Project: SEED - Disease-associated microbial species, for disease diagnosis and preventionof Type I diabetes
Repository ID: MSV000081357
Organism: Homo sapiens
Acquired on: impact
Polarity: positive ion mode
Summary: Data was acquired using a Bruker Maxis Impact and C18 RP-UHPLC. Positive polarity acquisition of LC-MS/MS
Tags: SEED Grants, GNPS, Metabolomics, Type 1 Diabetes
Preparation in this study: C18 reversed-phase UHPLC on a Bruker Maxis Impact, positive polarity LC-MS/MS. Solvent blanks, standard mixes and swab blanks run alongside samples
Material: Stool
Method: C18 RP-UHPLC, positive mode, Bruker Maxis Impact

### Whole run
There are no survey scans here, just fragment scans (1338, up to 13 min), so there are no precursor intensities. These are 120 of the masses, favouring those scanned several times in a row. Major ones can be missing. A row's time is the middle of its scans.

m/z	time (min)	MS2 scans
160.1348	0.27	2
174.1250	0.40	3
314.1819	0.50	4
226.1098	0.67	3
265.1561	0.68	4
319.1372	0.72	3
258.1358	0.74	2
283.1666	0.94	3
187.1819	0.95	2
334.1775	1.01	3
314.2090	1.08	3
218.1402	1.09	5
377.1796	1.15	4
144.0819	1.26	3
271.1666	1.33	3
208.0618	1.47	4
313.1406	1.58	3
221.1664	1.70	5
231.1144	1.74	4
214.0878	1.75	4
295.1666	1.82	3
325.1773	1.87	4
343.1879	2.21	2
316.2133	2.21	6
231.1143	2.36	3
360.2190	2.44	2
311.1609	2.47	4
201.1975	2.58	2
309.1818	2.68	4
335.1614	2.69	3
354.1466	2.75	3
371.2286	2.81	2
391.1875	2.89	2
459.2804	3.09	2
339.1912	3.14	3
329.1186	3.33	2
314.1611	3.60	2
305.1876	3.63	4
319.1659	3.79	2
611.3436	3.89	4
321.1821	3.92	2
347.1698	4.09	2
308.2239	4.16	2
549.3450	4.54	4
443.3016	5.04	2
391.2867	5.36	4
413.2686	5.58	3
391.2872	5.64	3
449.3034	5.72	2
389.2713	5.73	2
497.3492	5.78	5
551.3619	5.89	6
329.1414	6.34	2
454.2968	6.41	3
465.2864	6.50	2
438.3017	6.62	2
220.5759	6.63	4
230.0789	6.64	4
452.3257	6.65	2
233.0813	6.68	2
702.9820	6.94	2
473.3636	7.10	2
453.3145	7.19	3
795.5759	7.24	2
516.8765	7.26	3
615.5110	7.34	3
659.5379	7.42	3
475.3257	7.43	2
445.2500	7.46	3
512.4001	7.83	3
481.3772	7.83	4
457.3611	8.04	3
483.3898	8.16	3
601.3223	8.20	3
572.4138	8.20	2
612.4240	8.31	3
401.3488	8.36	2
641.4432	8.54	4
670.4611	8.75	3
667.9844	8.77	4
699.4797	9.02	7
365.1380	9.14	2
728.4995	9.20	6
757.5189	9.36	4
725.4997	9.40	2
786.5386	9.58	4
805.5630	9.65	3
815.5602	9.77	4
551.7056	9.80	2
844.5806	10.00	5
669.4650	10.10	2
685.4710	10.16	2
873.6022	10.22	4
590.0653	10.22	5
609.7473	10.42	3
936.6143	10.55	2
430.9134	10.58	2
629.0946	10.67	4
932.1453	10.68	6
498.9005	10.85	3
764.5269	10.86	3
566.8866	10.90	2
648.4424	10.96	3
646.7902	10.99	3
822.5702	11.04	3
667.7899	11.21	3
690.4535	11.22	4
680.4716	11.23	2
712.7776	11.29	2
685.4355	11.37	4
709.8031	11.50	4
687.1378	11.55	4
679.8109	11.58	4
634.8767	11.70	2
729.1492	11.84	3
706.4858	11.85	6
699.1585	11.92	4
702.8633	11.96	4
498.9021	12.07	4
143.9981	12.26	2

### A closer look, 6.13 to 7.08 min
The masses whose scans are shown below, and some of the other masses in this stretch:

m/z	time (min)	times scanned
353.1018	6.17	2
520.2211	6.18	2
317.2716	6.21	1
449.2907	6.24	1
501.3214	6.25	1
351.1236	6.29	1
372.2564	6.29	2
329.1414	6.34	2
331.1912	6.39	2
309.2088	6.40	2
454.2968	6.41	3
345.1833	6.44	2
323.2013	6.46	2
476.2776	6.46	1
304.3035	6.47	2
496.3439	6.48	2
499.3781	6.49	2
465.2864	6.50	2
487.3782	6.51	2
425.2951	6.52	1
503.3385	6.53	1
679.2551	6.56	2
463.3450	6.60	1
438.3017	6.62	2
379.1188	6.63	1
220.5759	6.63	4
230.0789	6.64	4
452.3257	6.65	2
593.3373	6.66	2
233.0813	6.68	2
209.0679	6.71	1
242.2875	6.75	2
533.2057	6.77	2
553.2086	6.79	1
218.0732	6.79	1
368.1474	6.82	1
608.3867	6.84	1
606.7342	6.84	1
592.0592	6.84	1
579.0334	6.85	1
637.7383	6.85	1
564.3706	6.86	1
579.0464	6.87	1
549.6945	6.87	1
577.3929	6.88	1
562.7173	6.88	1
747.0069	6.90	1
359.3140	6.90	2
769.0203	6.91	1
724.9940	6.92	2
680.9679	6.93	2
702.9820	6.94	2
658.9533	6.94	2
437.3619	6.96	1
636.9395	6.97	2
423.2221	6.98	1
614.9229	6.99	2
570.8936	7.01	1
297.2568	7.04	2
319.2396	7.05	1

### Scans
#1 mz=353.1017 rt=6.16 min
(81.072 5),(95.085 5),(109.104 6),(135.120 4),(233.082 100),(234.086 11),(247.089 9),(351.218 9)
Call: Best ion formula, uncertain: C18H18NaO6+. A better scan would help confirm this.
Peaks: 81.072 C6H9+

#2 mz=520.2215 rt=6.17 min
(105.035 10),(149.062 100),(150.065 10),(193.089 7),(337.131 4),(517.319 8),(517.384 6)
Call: Likely formula C26H30O10 ([M+NH4]+, ion C26H34NO10+). Class: Benzene and substituted derivatives.
Peaks: 337.131 C17H21O7+ (loss of C9H13NO3); 193.089 C11H13O3+; 149.062 C9H9O2+; 105.035 C7H5O+
Possible structures for C26H30O10 [M+NH4]+ (probability): O=C(CCC(=O)OCCOCCOC(=O)c1ccccc1)OCCOCCOC(=O)c1ccccc1 (in silico), p=0.23; none of these, p=0.77

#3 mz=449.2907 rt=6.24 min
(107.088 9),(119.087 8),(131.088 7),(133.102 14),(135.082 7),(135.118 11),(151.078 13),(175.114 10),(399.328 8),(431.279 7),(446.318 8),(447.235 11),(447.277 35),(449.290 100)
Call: Losses from the precursor: H2O to 431.279. Low-mass fragments fit 135.118 C10H15+, 135.082 C9H11O+, 133.102 C10H13+, 119.087 C9H11+.

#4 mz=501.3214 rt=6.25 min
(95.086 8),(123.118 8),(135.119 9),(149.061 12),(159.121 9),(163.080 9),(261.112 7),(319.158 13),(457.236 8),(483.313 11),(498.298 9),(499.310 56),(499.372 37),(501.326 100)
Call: Losses from the precursor: H2O to 483.313. Low-mass fragments fit 123.118 C9H15+, 95.086 C7H11+.

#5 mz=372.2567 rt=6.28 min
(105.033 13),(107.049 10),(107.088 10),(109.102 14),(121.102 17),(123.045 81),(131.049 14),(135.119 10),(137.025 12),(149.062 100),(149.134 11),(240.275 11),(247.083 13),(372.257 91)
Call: Best ion formula, uncertain: C23H34NO3+.
Peaks: 372.257 C23H34NO3+ precursor; 149.134 C11H17+; 137.025 C7H5O3+; 131.049 C9H7O+; 123.045 C7H7O2+; 121.102 C9H13+; 109.102 C8H13+; 107.049 C7H7O+; 105.033 C7H5O+

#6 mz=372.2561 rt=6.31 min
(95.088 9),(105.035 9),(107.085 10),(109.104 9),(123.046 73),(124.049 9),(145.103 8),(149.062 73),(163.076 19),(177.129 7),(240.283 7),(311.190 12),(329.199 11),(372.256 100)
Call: Likely formula C23H33NO3 ([M+H]+, ion C23H34NO3+).
Peaks: 372.256 C23H34NO3+ precursor; 329.199 C20H27NO3+•; 311.190 C20H25NO2+•; 177.129 C12H17O+ (loss of C11H17NO2); 163.076 C10H11O2+; 149.062 C9H9O2+; 145.103 C11H13+; 123.046 C7H7O2+; 105.035 C7H5O+
Possible structures for C23H33NO3 [M+H]+ (probability): CC(C)CNC(=O)C=CC=CCCCCCCC=Cc1ccc(O)c(O)c1 (in silico), p=0.12; none of these, p=0.88

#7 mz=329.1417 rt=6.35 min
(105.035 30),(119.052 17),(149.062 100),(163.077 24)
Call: Tentatively 2-(2-benzoyloxyethoxy)ethyl 4-methylbenzoate, Cc1ccc(C(=O)OCCOCCOC(=O)c2ccccc2)cc1 (C19H20O5, [M+H]+). Class: Benzene and substituted derivatives.
Peaks: 163.077 C10H11O2+ (loss of C9H10O3); 149.062 C9H9O2+ (loss of C10H12O3); 105.035 C7H5O+
Possible structures for C19H20O5 [M+H]+ (probability): 2-(2-benzoyloxyethoxy)ethyl 4-methylbenzoate, Cc1ccc(C(=O)OCCOCCOC(=O)c2ccccc2)cc1, p=0.59; none of these, p=0.41

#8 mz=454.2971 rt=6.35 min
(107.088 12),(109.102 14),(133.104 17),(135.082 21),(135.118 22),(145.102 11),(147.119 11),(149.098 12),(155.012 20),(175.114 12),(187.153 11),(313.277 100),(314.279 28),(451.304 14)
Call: Fragments are those of a lysophosphatidylethanolamine. Mass fits LPE 16:0, C21H44NO7P, as [M+H]+. Branching and the place of the chain on the backbone are not determined.
Peaks: 313.277 C19H37O3+ (loss of C2H8NO4P); 175.114 C12H15O+; 155.012 C3H8O5P+; 149.098 C10H13O+; 147.119 C11H15+; 145.102 C11H13+; 135.118 C10H15+; 135.082 C9H11O+; 109.102 C8H13+

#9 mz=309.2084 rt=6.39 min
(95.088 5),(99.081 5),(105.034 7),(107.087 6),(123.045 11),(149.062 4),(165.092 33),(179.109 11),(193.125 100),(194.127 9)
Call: Best ion formula, uncertain: C18H29O4+.
Peaks: 193.125 C12H17O2+ (loss of C6H12O2); 179.109 C11H15O2+ (loss of C7H14O2); 165.092 C10H13O2+ (loss of C8H16O2); 149.062 C9H9O2+ (loss of C9H20O2); 123.045 C7H7O2+ (loss of C11H22O2); 107.087 C8H11+; 105.034 C7H5O+; 99.081 C6H11O+

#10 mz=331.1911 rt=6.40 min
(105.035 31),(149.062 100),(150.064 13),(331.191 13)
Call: Tentatively 2-(2-heptoxyethoxy)ethyl benzoate, CCCCCCCOCCOCCOC(=O)c1ccccc1 (C18H28O4, [M+Na]+).
Peaks: 331.191 C18H28NaO4+ precursor; 149.062 C9H9O2+ (loss of C9H19NaO2); 105.035 C7H5O+
Possible structures for C18H28O4 [M+Na]+ (probability): 2-(2-heptoxyethoxy)ethyl benzoate, CCCCCCCOCCOCCOC(=O)c1ccccc1, p=0.57; none of these, p=0.43

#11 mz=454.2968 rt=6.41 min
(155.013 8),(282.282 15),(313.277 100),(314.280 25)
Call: Lipid: LPE 16:0 (C21H44NO7P, [M+H]+).
Peaks: 313.277 C19H37O3+ (loss of C2H8NO4P); 282.282 C18H36NO+ (loss of C3H9O6P)

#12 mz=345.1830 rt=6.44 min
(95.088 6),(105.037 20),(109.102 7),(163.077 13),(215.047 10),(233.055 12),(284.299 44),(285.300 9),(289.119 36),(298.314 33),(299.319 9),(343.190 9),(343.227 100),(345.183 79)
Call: Best ion formula, uncertain: C15H31NaO5P+. A better scan would help confirm this. Some main peaks are unassigned, so the spectrum may be mixed.

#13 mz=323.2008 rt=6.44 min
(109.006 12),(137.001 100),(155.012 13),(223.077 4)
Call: Likely butyl 3-dibutoxyphosphorylpropanoate, CCCCOC(=O)CCP(=O)(OCCCC)OCCCC (C15H31O5P, [M+H]+). Class: Organic phosphonic acids and derivatives.
Peaks: 155.012 C3H8O5P+ (loss of C12H24); 137.001 C3H6O4P+ (loss of C12H26O); 109.006 C2H6O3P+
Possible structures for C15H31O5P [M+H]+ (probability): butyl 3-dibutoxyphosphorylpropanoate, CCCCOC(=O)CCP(=O)(OCCCC)OCCCC, p=0.70; none of these, p=0.30

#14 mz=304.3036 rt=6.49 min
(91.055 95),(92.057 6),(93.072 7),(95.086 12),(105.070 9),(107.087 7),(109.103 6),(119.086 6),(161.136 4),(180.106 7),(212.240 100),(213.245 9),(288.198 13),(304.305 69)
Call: Ion formula C21H38N+; adduct and structure open. Class: Benzene and substituted derivatives.
Peaks: 304.305 C21H38N+ precursor; 212.240 C14H30N+ (loss of C7H8); 119.086 C9H11+ (loss of C12H27N); 109.103 C8H13+ (loss of C13H25N); 107.087 C8H11+ (loss of C13H27N); 105.070 C8H9+ (loss of C13H29N); 95.086 C7H11+; 93.072 C7H9+; 91.055 C7H7+

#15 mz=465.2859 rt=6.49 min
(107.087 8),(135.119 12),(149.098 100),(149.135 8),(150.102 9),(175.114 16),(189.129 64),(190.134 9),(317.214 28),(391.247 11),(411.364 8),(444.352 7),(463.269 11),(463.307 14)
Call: Low-mass fragments fit 149.098 C10H13O+, 135.119 C10H15+, 107.087 C8H11+.

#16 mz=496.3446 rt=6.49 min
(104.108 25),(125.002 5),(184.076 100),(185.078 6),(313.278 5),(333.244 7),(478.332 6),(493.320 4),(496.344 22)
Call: LPC 16:0, C24H50NO7P, [M+H]+; lysophosphatidylcholine by its class-specific fragments.
Peaks: 496.344 C24H51NO7P+ precursor; 478.332 C24H49NO6P+ (loss of H2O); 333.244 C21H33O3+; 313.278 C19H37O3+ (loss of C5H14NO4P); 125.002 C2H6O4P+; 104.108 C5H14NO+

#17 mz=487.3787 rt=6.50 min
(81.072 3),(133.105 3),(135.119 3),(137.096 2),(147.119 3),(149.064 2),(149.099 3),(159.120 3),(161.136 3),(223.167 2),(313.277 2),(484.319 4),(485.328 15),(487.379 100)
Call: Low-mass fragments fit 147.119 C11H15+, 81.072 C6H9+.

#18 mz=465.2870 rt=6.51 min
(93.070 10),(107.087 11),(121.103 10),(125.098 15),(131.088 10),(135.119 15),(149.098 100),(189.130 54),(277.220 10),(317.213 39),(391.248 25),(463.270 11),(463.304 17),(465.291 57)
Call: Low-mass fragments fit 149.098 C10H13O+, 135.119 C10H15+, 125.098 C8H13O+, 121.103 C9H13+, 107.087 C8H11+, 93.070 C7H9+.

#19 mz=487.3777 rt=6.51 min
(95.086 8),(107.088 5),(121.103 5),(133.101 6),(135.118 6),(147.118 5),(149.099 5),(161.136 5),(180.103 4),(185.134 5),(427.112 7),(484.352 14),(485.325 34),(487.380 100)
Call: Low-mass fragments fit 147.118 C11H15+, 135.118 C10H15+, 121.103 C9H13+, 107.088 C8H11+, 95.086 C7H11+.

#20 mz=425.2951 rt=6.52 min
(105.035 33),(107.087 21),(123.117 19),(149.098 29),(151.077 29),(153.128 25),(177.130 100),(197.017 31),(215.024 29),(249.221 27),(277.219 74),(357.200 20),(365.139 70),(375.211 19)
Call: Low-mass fragments fit 123.117 C9H15+, 107.087 C8H11+.

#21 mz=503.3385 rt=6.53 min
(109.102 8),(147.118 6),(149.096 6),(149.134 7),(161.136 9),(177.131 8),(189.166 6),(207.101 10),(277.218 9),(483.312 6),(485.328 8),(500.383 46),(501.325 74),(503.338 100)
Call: Losses from the precursor: H2O to 485.328. Low-mass fragments fit 149.134 C11H17+, 147.118 C11H15+, 109.102 C8H13+.

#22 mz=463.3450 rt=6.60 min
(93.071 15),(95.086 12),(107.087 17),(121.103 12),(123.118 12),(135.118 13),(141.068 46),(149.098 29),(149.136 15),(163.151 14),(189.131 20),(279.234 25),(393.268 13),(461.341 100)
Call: Best ion formula, uncertain: C28H47O5+.

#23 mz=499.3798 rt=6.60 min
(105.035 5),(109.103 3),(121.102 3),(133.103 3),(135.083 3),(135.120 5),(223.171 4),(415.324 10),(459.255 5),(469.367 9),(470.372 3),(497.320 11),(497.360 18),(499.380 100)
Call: Losses from the precursor: CH2O to 469.367. Low-mass fragments fit 133.103 C10H13+, 121.102 C9H13+, 109.103 C8H13+.

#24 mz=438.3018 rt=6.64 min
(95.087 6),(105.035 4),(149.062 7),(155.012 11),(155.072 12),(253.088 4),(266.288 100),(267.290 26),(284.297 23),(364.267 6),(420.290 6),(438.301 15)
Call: Likely formula C21H44NO6P ([M+H]+, ion C21H45NO6P+). Class: Glycerophospholipids.
Peaks: 438.301 C21H45NO6P+ precursor; 420.290 C21H43NO5P+ (loss of H2O); 364.267 C18H39NO4P+ (loss of C3H6O2); 284.297 C18H38NO+ (loss of C3H7O5P); 266.288 C18H36N+ (loss of C3H9O6P); 155.072 C8H11O3+; 155.012 C3H8O5P+; 149.062 C9H9O2+; 105.035 C7H5O+; 95.087 C7H11+

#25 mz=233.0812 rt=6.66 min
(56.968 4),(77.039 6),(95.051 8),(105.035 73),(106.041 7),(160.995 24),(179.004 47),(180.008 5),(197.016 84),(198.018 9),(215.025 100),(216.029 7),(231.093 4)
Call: Best ion formula, uncertain: C11H14NaO4+. This ion alone may not settle the call. Some main peaks are unassigned, so the spectrum may be mixed.

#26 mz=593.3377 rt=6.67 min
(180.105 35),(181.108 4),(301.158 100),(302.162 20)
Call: Ion formula C33H45N4O6+; adduct and structure open. Class: Tetrapyrroles and derivatives.
Peaks: 301.158 C17H21N2O3+; 180.105 C10H14NO2+

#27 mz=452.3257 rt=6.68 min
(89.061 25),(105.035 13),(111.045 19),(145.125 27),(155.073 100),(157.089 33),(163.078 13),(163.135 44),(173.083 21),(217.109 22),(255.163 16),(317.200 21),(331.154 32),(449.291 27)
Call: Ion formula C22H46NO8+; adduct and structure open.
Peaks: 217.109 C10H17O5+; 173.083 C8H13O4+; 163.135 C8H19O3+; 163.078 C10H11O2+; 157.089 C11H11N+•; 155.073 C11H9N+•; 111.045 C6H7O2+; 105.035 C7H5O+; 89.061 C4H9O2+

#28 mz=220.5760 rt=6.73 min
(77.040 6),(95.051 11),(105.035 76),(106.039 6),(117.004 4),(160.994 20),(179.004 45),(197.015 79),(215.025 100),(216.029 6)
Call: Unknown.

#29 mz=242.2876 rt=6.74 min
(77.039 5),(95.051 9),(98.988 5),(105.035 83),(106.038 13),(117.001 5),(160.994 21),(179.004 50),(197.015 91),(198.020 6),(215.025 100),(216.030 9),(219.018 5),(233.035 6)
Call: No confident match or formula.

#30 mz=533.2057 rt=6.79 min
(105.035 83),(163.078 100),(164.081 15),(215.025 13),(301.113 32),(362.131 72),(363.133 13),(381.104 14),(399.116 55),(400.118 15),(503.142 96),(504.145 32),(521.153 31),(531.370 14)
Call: Best ion formula, uncertain: C26H26FN8O4+. This spectrum alone may not be enough to confirm it.
Possible structures for C26H25FN8O4 [M+H]+ (probability): C#CCN(Cc1cc2c(=O)[nH]c(C)nc2cc1C)c1ccc(C(=O)NC(CCc2nn[nH]n2)C(=O)O)c(F)c1, p=0.36; none of these, p=0.64

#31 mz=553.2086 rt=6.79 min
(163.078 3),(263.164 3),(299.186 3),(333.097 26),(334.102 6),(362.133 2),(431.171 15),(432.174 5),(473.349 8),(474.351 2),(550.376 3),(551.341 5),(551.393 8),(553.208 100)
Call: Best ion formula, uncertain: C28H34NaO10+.
Peaks: 553.208 C28H34NaO10+ precursor; 263.164 C14H24NaO3+; 163.078 C10H11O2+

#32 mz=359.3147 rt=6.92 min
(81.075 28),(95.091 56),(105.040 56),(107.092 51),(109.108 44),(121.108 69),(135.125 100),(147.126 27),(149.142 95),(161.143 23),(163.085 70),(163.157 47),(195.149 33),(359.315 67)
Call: Low-mass fragments fit 163.157 C6H19N4O+, 149.142 C5H17N4O+, 147.126 C5H15N4O+. Formula candidates: C17H39N6O2+, score 0.25.

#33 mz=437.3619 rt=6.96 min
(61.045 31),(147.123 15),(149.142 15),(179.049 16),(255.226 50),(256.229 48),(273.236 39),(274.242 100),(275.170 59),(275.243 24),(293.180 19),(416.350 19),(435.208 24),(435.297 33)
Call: Not annotated.

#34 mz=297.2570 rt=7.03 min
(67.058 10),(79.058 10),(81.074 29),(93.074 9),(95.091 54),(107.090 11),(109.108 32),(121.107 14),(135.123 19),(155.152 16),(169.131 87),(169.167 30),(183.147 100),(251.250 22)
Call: Losses from the precursor: CH2O2 to 251.250.

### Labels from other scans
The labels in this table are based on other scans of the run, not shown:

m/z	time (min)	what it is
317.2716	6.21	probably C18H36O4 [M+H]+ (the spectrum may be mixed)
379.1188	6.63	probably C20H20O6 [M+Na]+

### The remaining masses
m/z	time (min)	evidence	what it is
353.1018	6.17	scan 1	tentatively C18H18NaO6+
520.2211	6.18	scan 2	probably C26H30O10 [M+NH4]+
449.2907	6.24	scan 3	not assigned
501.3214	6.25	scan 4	not assigned
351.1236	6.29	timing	probably [M+Na]+ of the molecule that gives 329.1414 (tentatively 2-(2-benzoyloxyethoxy)ethyl 4-methylbenzoate), usually a lab contaminant
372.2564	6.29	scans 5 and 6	probably C23H33NO3 [M+H]+
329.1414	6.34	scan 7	tentatively 2-(2-benzoyloxyethoxy)ethyl 4-methylbenzoate, C19H20O5 [M+H]+, usually a lab contaminant
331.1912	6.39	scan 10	tentatively 2-(2-heptoxyethoxy)ethyl benzoate, C18H28O4 [M+Na]+, usually a lab contaminant
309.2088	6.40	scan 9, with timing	probably [M+H]+ of the molecule that gives 331.1912 (tentatively 2-(2-heptoxyethoxy)ethyl benzoate), usually a lab contaminant
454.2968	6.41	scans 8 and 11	LPE 16:0, C21H44NO7P [M+H]+
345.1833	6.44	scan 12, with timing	probably [M+Na]+ of the molecule that gives 323.2013 (likely butyl 3-dibutoxyphosphorylpropanoate), usually a lab contaminant
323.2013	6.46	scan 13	likely butyl 3-dibutoxyphosphorylpropanoate, C15H31O5P [M+H]+, usually a lab contaminant
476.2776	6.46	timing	probably [M+Na]+ of the molecule that gives 454.2968 (LPE 16:0)
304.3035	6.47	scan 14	C21H38N+
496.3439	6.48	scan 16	LPC 16:0, C24H50NO7P [M+H]+
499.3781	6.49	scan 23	not assigned
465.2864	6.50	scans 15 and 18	not assigned
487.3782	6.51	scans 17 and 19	not assigned
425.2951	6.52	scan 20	not assigned
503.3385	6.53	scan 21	not assigned
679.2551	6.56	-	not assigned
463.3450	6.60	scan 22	tentatively C28H47O5+
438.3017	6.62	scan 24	probably C21H44NO6P [M+H]+
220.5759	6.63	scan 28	not assigned
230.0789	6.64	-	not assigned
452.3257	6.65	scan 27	C22H46NO8+
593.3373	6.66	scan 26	C33H45N4O6+
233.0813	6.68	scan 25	tentatively C11H14NaO4+ (the spectrum may be mixed)
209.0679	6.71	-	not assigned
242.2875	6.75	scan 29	not assigned
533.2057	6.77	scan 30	tentatively C26H26FN8O4+
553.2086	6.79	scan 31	tentatively C28H34NaO10+
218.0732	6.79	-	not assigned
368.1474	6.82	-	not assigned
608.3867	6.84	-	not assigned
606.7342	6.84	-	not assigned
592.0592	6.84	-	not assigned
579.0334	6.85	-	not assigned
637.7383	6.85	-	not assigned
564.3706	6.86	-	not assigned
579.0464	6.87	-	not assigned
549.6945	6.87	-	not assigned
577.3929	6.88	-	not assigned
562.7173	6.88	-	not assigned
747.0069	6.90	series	likely a PEG-type polymer or detergent, one of a series with steps of C2H4O
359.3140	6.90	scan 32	not assigned
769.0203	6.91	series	likely a PEG-type polymer or detergent, one of a series with steps of C2H4O
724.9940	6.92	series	likely a PEG-type polymer or detergent, one of a series with steps of C2H4O
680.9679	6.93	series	likely a PEG-type polymer or detergent, one of a series with steps of C2H4O
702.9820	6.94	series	likely a PEG-type polymer or detergent, one of a series with steps of C2H4O
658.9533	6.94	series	likely a PEG-type polymer or detergent, one of a series with steps of C2H4O
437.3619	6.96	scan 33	not assigned
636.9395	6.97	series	likely a PEG-type polymer or detergent, one of a series with steps of C2H4O
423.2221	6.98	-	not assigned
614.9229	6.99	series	likely a PEG-type polymer or detergent, one of a series with steps of C2H4O
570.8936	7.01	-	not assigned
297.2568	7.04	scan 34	not assigned
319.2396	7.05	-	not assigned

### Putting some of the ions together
- At 6.34 min, 2 masses probably come from one molecule, tentatively 2-(2-benzoyloxyethoxy)ethyl 4-methylbenzoate (C19H20O5), usually a lab contaminant: 329.1414 [M+H]+ and 351.1236 [M+Na]+.
- At 6.39 min, 2 masses probably come from one molecule, tentatively 2-(2-heptoxyethoxy)ethyl benzoate (C18H28O4), usually a lab contaminant: 331.1912 [M+Na]+ and 309.2088 [M+H]+.
- At 6.41 min, 2 masses probably come from one molecule, LPE 16:0 (C21H44NO7P): 454.2968 [M+H]+ and 476.2776 [M+Na]+.
- At 6.46 min, 2 masses probably come from one molecule, likely butyl 3-dibutoxyphosphorylpropanoate (C15H31O5P), usually a lab contaminant: 323.2013 [M+H]+ and 345.1833 [M+Na]+.